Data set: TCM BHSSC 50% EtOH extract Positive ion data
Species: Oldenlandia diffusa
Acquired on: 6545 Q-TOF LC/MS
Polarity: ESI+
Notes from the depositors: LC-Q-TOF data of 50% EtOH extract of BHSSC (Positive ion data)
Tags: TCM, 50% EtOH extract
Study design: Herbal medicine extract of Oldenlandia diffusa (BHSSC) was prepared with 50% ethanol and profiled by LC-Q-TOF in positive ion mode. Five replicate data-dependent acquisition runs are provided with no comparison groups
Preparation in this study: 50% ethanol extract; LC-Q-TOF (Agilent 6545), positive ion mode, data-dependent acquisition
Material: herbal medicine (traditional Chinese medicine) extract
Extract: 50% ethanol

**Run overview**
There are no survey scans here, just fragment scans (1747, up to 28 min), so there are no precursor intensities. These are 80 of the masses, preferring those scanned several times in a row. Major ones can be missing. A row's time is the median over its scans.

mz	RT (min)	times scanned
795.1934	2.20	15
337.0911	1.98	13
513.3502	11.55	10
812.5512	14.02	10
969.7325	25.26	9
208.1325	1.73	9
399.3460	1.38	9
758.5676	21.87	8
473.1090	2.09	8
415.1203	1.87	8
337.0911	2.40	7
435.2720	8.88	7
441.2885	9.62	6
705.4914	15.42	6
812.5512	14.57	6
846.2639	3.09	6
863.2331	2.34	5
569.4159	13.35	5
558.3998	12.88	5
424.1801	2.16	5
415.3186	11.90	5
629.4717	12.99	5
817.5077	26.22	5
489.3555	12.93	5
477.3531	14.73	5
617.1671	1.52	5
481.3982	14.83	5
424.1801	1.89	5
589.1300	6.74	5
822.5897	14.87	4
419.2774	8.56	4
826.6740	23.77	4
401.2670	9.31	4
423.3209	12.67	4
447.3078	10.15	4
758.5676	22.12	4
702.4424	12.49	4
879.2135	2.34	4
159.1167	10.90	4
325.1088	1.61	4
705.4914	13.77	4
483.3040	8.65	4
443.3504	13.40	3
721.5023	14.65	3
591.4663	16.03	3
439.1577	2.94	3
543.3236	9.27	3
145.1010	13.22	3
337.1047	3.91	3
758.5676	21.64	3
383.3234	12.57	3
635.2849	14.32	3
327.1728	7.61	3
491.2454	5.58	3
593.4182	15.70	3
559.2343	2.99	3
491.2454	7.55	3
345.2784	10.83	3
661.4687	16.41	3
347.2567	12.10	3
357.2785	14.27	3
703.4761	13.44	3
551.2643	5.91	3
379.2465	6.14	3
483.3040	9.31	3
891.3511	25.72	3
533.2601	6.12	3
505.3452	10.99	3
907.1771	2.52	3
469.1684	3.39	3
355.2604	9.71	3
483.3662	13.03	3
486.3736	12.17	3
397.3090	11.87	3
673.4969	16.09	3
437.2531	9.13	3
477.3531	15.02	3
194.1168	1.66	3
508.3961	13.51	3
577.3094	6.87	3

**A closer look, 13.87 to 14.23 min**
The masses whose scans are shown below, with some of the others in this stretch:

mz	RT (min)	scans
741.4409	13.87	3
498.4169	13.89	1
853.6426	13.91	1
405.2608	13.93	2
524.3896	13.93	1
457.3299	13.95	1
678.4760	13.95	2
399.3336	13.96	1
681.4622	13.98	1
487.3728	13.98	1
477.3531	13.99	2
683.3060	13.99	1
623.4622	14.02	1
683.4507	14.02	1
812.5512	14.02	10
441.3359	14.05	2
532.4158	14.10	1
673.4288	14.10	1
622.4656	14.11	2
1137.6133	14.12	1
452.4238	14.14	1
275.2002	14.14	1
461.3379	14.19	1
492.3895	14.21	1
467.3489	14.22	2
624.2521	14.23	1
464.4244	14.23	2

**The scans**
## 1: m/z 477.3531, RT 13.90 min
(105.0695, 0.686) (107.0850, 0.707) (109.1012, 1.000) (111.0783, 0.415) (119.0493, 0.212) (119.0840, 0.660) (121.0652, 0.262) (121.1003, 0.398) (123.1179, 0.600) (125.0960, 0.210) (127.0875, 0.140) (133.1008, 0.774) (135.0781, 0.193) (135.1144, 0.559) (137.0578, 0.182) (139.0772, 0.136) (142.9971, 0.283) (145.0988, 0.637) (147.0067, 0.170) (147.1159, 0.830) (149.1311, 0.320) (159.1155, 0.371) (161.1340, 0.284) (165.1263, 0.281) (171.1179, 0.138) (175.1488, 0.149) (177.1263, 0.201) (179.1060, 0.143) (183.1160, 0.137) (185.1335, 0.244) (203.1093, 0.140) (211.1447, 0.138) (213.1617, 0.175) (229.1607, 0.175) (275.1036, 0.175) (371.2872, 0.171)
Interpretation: Best ion formula, uncertain: C29H49O5+. This ion alone may not settle the call. Confidence 0.73.
Fragment ions: m/z 213.1617 C16H21+; m/z 183.1160 C14H15+; m/z 179.1060 C11H15O2+; m/z 177.1263 C12H17O+; m/z 175.1488 C13H19+; m/z 165.1263 C11H17O+; m/z 159.1155 C12H15+; m/z 149.1311 C11H17+; m/z 147.1159 C11H15+; m/z 142.9971 C5H3O5+; m/z 137.0578 C8H9O2+; m/z 125.0960 C8H13O+; m/z 121.0652 C8H9O+; m/z 119.0840 C9H11+; m/z 119.0493 C8H7O+; m/z 109.1012 C8H13+; m/z 107.0850 C8H11+; m/z 105.0695 C8H9+

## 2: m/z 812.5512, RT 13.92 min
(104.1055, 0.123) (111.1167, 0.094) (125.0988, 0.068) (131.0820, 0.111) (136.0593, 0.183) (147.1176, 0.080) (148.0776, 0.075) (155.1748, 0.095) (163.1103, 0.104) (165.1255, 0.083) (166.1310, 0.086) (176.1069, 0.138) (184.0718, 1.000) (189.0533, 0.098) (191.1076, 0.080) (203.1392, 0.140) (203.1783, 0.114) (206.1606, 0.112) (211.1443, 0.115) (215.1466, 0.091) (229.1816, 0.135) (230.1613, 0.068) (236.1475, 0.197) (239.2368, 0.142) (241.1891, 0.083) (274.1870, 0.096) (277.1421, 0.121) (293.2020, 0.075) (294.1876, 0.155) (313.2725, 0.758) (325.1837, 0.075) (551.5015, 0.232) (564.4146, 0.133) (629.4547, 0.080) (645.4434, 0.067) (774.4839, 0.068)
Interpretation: Formula only (level 4): ion C41H82NO12S+; adduct uncertain.
Fragment ions: m/z 629.4547 C35H65O9+; m/z 551.5015 C35H67O4+; m/z 313.2725 C19H37O3+; m/z 277.1421 C16H21O4+; m/z 239.2368 C16H31O+; m/z 215.1466 C12H23OS+; m/z 203.1783 C15H23+; m/z 191.1076 C12H15O2+; m/z 189.0533 C11H9O3+; m/z 176.1069 C11H14NO+; m/z 165.1255 C11H17O+; m/z 163.1103 C11H15O+; m/z 148.0776 C6H14NOS+; m/z 147.1176 C11H15+; m/z 136.0593 C4H10NO4+; m/z 111.1167 C8H15+; m/z 104.1055 C5H14NO+

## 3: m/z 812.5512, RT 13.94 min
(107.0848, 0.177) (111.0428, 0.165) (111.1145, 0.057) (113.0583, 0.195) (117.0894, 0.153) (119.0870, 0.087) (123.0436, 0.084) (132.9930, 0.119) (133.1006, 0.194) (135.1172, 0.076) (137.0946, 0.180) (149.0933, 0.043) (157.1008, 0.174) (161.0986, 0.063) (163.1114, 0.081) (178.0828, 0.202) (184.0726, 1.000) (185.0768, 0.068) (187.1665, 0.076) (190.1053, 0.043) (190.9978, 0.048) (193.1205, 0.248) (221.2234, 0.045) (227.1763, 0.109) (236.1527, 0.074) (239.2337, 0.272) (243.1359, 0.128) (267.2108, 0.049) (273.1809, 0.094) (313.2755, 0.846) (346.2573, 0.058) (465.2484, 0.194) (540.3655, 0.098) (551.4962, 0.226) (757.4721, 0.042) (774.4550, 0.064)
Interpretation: Formula only (level 4): ion C41H82NO12S+; adduct uncertain.
Fragment ions: m/z 465.2484 C22H41O8S+; m/z 243.1359 C16H19O2+; m/z 193.1205 C12H17O2+; m/z 190.1053 C8H16NO4+; m/z 163.1114 C11H15O+; m/z 161.0986 C8H17OS+; m/z 157.1008 C12H13+; m/z 137.0946 C9H13O+; m/z 135.1172 C10H15+; m/z 123.0436 C7H7O2+; m/z 119.0870 C6H15S+; m/z 117.0894 C6H13O2+; m/z 113.0583 C6H9O2+; m/z 111.0428 C6H7O2+; m/z 107.0848 C8H11+

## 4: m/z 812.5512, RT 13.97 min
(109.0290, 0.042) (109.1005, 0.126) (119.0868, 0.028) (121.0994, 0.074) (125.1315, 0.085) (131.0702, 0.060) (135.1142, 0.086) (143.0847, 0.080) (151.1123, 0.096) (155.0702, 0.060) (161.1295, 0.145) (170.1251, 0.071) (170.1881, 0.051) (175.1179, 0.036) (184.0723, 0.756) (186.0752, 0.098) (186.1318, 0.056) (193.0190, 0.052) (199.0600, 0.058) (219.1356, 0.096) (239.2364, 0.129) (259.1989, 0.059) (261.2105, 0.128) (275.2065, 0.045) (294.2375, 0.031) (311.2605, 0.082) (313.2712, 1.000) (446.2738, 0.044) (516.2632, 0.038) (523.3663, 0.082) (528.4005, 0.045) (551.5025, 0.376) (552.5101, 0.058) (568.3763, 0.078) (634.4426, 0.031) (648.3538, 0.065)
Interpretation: Lipid: SQDG 16:0_16:0 (C41H78O12S, [M+NH4]+).
Fragment ions: m/z 552.5101 C38H66NO+; m/z 551.5025 C35H67O4+; m/z 523.3663 C27H55O7S+; m/z 313.2712 C19H37O3+; m/z 239.2364 C16H31O+; m/z 219.1356 C14H19O2+; m/z 199.0600 C9H11O5+; m/z 186.1318 C10H20NS+; m/z 155.0702 C8H11O3+; m/z 151.1123 C10H15O+; m/z 143.0847 C11H11+; m/z 131.0702 C6H11O3+; m/z 125.1315 C9H17+; m/z 109.1005 C8H13+; m/z 109.0290 C6H5O2+

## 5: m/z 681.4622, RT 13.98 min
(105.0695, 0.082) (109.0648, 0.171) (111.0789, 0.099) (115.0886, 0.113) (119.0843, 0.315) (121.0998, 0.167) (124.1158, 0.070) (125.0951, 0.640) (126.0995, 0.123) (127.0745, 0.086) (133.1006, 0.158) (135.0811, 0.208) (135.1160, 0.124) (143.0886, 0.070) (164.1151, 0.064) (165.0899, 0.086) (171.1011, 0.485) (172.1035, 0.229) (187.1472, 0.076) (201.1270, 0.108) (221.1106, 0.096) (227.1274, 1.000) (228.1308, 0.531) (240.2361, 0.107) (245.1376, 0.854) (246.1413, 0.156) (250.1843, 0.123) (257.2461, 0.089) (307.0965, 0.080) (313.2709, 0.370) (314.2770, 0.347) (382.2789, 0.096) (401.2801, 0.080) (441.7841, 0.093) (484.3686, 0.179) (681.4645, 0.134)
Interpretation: Fragments with one fitting formula: 135.0811 C9H11O+, 105.0695 C8H9+.

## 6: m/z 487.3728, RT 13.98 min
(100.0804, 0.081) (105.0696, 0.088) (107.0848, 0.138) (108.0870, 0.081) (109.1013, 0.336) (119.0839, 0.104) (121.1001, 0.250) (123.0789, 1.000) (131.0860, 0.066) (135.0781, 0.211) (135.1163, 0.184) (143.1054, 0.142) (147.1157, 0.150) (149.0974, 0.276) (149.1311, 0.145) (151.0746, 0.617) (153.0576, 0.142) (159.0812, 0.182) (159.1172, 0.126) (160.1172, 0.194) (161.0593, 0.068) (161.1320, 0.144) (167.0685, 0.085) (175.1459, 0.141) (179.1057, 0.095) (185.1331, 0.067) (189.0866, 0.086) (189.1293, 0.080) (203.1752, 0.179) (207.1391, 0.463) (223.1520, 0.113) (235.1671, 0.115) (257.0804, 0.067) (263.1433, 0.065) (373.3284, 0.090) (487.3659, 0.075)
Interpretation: Fragments with one fitting formula: 161.1320 C12H17+, 159.1172 C12H15+, 135.1163 C10H15+, 131.0860 C10H11+, 109.1013 C8H13+, 105.0696 C8H9+.

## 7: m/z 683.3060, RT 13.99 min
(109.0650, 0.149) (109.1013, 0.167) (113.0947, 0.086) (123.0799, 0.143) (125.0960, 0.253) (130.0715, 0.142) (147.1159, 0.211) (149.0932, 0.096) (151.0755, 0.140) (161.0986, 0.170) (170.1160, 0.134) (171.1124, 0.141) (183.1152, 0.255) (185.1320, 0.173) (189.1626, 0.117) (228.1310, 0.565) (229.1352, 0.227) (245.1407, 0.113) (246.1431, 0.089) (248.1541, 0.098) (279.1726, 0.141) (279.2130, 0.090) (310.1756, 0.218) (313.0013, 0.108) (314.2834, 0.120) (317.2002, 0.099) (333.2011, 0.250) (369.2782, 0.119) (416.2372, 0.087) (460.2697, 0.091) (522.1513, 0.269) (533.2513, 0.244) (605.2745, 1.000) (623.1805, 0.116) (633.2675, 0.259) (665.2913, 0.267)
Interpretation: Best ion formula, uncertain: C38H43N4O8+. Confidence 0.72.
Fragment ions: m/z 665.2913 C38H41N4O7+ (loss of H2O); m/z 633.2675 C37H37N4O6+; m/z 605.2745 C36H37N4O5+ (loss of C2H6O3); m/z 522.1513 C31H24NO7+; m/z 333.2011 C15H29N2O6+; m/z 317.2002 C22H25N2+; m/z 310.1756 C15H24N3O4+; m/z 279.1726 C20H23O+; m/z 246.1431 C10H20N3O4+; m/z 189.1626 C14H21+; m/z 185.1320 C14H17+; m/z 183.1152 C14H15+; m/z 171.1124 C8H15N2O2+; m/z 170.1160 C9H16NO2+; m/z 151.0755 C9H11O2+; m/z 147.1159 C11H15+; m/z 125.0960 C8H13O+; m/z 123.0799 C8H11O+; m/z 113.0947 C7H13O+; m/z 109.1013 C8H13+; m/z 109.0650 C7H9O+

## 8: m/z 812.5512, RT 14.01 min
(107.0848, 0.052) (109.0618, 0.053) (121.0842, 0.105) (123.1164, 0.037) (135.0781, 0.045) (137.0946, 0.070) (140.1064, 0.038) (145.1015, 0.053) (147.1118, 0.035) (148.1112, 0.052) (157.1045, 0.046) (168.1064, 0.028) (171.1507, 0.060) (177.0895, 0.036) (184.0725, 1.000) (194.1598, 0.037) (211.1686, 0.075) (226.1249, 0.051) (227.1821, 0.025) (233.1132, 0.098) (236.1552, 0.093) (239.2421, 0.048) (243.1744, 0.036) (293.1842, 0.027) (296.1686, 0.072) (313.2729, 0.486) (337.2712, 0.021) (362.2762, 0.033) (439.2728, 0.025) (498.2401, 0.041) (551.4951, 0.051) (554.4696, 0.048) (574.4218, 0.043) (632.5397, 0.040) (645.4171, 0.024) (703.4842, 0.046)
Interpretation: Fragments with one fitting formula: 145.1015 C11H13+, 121.0842 C5H13O3+.

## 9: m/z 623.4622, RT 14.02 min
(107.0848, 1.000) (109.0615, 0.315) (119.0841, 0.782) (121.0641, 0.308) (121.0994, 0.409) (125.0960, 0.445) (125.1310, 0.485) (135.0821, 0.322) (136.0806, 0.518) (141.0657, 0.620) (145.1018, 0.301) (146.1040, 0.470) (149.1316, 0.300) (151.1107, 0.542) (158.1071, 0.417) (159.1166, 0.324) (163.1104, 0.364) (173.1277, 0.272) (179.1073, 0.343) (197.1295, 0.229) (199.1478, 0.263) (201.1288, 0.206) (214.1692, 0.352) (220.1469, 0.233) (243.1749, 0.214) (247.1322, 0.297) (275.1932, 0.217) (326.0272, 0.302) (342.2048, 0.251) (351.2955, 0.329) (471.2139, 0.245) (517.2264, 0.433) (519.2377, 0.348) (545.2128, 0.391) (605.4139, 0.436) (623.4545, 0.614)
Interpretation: Fragments with one fitting formula: 159.1166 C12H15+, 145.1018 C11H13+, 125.1310 C9H17+.

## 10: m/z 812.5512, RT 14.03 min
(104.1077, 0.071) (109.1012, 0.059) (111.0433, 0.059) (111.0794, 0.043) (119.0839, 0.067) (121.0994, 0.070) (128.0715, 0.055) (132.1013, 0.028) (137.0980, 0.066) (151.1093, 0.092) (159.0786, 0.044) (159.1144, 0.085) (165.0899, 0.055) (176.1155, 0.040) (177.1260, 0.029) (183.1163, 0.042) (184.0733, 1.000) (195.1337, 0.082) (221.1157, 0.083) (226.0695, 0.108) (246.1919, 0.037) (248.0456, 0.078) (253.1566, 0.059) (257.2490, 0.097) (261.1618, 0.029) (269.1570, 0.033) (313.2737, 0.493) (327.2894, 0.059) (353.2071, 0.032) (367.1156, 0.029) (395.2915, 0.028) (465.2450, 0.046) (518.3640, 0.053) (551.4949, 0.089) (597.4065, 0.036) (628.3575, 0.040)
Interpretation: Fragments with one fitting formula: 128.0715 C6H10NO2+, 109.1012 C8H13+, 104.1077 C5H14NO+.

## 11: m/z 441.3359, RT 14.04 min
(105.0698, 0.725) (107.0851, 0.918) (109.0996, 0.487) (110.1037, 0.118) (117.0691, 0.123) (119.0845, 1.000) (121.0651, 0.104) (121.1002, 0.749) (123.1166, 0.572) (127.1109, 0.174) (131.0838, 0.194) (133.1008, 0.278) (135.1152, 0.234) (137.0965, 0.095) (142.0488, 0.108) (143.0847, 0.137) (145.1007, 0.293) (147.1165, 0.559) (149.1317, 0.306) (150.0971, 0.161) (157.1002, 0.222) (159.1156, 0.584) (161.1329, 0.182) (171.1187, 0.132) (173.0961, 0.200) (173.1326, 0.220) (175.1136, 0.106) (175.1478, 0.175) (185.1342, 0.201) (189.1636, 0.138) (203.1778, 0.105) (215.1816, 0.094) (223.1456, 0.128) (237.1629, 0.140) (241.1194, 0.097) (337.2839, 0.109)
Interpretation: Best ion formula, uncertain: C29H45O3+. Confidence 0.84.
Fragment ions: m/z 241.1194 C16H17O2+; m/z 237.1629 C18H21+; m/z 223.1456 C17H19+; m/z 203.1778 C15H23+; m/z 189.1636 C14H21+; m/z 175.1478 C13H19+; m/z 173.1326 C13H17+; m/z 173.0961 C12H13O+; m/z 161.1329 C12H17+; m/z 159.1156 C12H15+; m/z 157.1002 C12H13+; m/z 149.1317 C11H17+; m/z 147.1165 C11H15+; m/z 145.1007 C11H13+; m/z 143.0847 C11H11+; m/z 137.0965 C9H13O+; m/z 135.1152 C10H15+; m/z 131.0838 C10H11+; m/z 127.1109 C8H15O+; m/z 123.1166 C9H15+; m/z 121.0651 C8H9O+; m/z 119.0845 C9H11+; m/z 117.0691 C9H9+; m/z 109.0996 C8H13+; m/z 107.0851 C8H11+; m/z 105.0698 C8H9+

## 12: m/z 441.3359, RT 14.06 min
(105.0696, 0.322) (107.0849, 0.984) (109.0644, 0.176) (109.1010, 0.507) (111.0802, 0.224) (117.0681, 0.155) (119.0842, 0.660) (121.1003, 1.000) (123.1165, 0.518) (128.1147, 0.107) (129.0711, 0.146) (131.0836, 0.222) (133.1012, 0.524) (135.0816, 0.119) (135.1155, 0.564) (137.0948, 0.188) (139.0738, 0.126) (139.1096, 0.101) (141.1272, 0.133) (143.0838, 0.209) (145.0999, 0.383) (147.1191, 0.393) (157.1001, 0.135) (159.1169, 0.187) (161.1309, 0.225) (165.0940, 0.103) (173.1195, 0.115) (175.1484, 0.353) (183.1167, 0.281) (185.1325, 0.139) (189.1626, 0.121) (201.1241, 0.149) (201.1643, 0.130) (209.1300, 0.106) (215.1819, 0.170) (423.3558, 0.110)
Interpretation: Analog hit: Orbifomitellic acid | CC(C)=CCCC(C)C1CCC2(C)C3=C(CCC12C)C1(C)CCC(O)C(C)(C(=O)O)C1CC3=O | [M+H]+ | delta -30.0106 | -CH2O. That gives C29H44O3 ([M+H]+). The link is tentative.
Fragment ions: m/z 201.1643 C15H21+; m/z 185.1325 C14H17+; m/z 183.1167 C14H15+; m/z 175.1484 C13H19+; m/z 161.1309 C12H17+; m/z 159.1169 C12H15+; m/z 157.1001 C12H13+; m/z 145.0999 C11H13+; m/z 143.0838 C11H11+; m/z 135.1155 C10H15+; m/z 123.1165 C9H15+; m/z 119.0842 C9H11+; m/z 117.0681 C9H9+; m/z 111.0802 C7H11O+; m/z 109.1010 C8H13+; m/z 109.0644 C7H9O+; m/z 107.0849 C8H11+; m/z 105.0696 C8H9+

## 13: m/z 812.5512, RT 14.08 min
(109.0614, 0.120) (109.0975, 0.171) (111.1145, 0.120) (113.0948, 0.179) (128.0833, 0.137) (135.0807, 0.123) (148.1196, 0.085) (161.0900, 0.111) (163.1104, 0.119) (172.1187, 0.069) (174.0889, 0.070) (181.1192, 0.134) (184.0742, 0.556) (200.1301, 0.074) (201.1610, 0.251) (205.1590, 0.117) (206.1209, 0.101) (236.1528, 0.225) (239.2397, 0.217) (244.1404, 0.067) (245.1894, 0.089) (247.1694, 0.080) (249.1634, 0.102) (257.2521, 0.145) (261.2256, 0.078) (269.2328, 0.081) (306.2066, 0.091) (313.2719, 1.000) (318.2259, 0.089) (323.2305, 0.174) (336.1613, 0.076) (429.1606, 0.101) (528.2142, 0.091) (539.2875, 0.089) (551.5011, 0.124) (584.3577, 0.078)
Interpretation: Level 4: C41H82NO12S+.
Fragment ions: m/z 551.5011 C35H67O4+; m/z 539.2875 C25H47O10S+; m/z 313.2719 C19H37O3+; m/z 261.2256 C15H33OS+; m/z 249.1634 C19H21+; m/z 247.1694 C16H23O2+; m/z 245.1894 C17H25O+; m/z 206.1209 C9H20NO2S+; m/z 205.1590 C14H21O+; m/z 163.1104 C11H15O+; m/z 135.0807 C9H11O+; m/z 113.0948 C7H13O+

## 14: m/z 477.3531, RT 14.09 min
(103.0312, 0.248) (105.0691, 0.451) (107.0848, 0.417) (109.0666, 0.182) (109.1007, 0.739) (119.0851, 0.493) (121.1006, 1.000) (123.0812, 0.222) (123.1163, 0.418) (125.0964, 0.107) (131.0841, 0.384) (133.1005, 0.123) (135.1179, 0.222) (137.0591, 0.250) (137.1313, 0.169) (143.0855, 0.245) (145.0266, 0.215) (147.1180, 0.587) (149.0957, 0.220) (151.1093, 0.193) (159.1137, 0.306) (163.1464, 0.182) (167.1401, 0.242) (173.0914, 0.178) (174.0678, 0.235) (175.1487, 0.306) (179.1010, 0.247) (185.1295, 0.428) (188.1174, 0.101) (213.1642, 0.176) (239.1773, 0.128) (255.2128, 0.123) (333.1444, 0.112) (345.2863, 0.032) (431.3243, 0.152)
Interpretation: Fragments with one fitting formula: 143.0855 C11H11+, 123.1163 C9H15+, 123.0812 C8H11O+, 119.0851 C9H11+, 109.1007 C8H13+.

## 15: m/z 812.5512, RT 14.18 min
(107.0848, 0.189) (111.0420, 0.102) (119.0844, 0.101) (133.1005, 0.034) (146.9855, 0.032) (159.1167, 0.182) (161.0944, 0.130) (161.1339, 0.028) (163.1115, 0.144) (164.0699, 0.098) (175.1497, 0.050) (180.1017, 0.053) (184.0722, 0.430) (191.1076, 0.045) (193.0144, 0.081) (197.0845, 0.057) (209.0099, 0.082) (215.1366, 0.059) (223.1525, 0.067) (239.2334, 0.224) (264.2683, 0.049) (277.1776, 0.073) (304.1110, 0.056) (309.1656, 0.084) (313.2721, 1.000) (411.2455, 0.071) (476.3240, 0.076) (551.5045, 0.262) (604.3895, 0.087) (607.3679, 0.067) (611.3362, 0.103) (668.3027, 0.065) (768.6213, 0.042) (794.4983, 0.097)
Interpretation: The ion is best explained as C41H82NO12S+.
Fragment ions: m/z 607.3679 C30H55O12+; m/z 476.3240 C24H46NO8+; m/z 313.2721 C19H37O3+; m/z 309.1656 C21H25S+; m/z 277.1776 C17H25O3+; m/z 264.2683 C18H34N+; m/z 209.0099 C6H9O6S+; m/z 197.0845 C7H17O4S+; m/z 193.0144 C6H9O5S+; m/z 191.1076 C12H15O2+; m/z 180.1017 C10H14NO2+; m/z 175.1497 C10H23S+; m/z 164.0699 C9H10NO2+; m/z 163.1115 C11H15O+; m/z 161.0944 C11H13O+; m/z 159.1167 C12H15+; m/z 119.0844 C9H11+; m/z 107.0848 C8H11+

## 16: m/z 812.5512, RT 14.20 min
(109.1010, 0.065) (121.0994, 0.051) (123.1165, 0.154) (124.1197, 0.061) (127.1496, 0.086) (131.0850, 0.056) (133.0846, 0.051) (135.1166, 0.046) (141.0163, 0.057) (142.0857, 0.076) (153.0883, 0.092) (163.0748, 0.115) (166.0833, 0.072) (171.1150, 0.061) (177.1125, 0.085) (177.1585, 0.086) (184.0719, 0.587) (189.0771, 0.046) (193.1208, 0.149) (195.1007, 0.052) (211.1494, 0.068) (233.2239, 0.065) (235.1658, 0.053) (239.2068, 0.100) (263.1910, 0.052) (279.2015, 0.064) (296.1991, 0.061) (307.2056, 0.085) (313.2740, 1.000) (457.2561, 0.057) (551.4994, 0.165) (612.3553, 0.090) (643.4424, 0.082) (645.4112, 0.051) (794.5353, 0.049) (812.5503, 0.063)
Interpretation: [M+NH4]+ of SQDG 16:0_16:0, C41H78O12S (rule-based lipid annotation).
Fragment ions: m/z 812.5503 precursor; m/z 794.5353 C41H80NO11S+ (loss of H2O); m/z 643.4424 C32H67O10S+; m/z 551.4994 C35H67O4+; m/z 313.2740 C19H37O3+; m/z 296.1991 C20H26NO+; m/z 233.2239 C17H29+; m/z 211.1494 C13H23S+; m/z 195.1007 C11H15O3+; m/z 193.1208 C12H17O2+; m/z 171.1150 C13H15+; m/z 163.0748 C10H11O2+; m/z 142.0857 C7H12NO2+; m/z 135.1166 C10H15+; m/z 131.0850 C10H11+; m/z 123.1165 C9H15+; m/z 109.1010 C8H13+

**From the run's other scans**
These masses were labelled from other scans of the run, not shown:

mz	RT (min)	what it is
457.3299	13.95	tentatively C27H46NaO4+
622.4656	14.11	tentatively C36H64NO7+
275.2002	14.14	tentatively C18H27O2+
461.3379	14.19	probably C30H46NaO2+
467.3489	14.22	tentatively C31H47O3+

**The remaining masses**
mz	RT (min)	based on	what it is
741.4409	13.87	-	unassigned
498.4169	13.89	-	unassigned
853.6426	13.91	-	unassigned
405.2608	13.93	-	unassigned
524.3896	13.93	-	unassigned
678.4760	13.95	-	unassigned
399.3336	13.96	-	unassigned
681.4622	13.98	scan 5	unassigned
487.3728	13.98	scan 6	unassigned
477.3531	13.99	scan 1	tentatively C29H49O5+
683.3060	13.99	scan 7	tentatively C38H43N4O8+
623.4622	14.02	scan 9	unassigned
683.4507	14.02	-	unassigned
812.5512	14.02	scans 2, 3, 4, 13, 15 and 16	SQDG 16:0_16:0, C41H78O12S [M+NH4]+
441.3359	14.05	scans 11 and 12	probably C29H44O3 [M+H]+
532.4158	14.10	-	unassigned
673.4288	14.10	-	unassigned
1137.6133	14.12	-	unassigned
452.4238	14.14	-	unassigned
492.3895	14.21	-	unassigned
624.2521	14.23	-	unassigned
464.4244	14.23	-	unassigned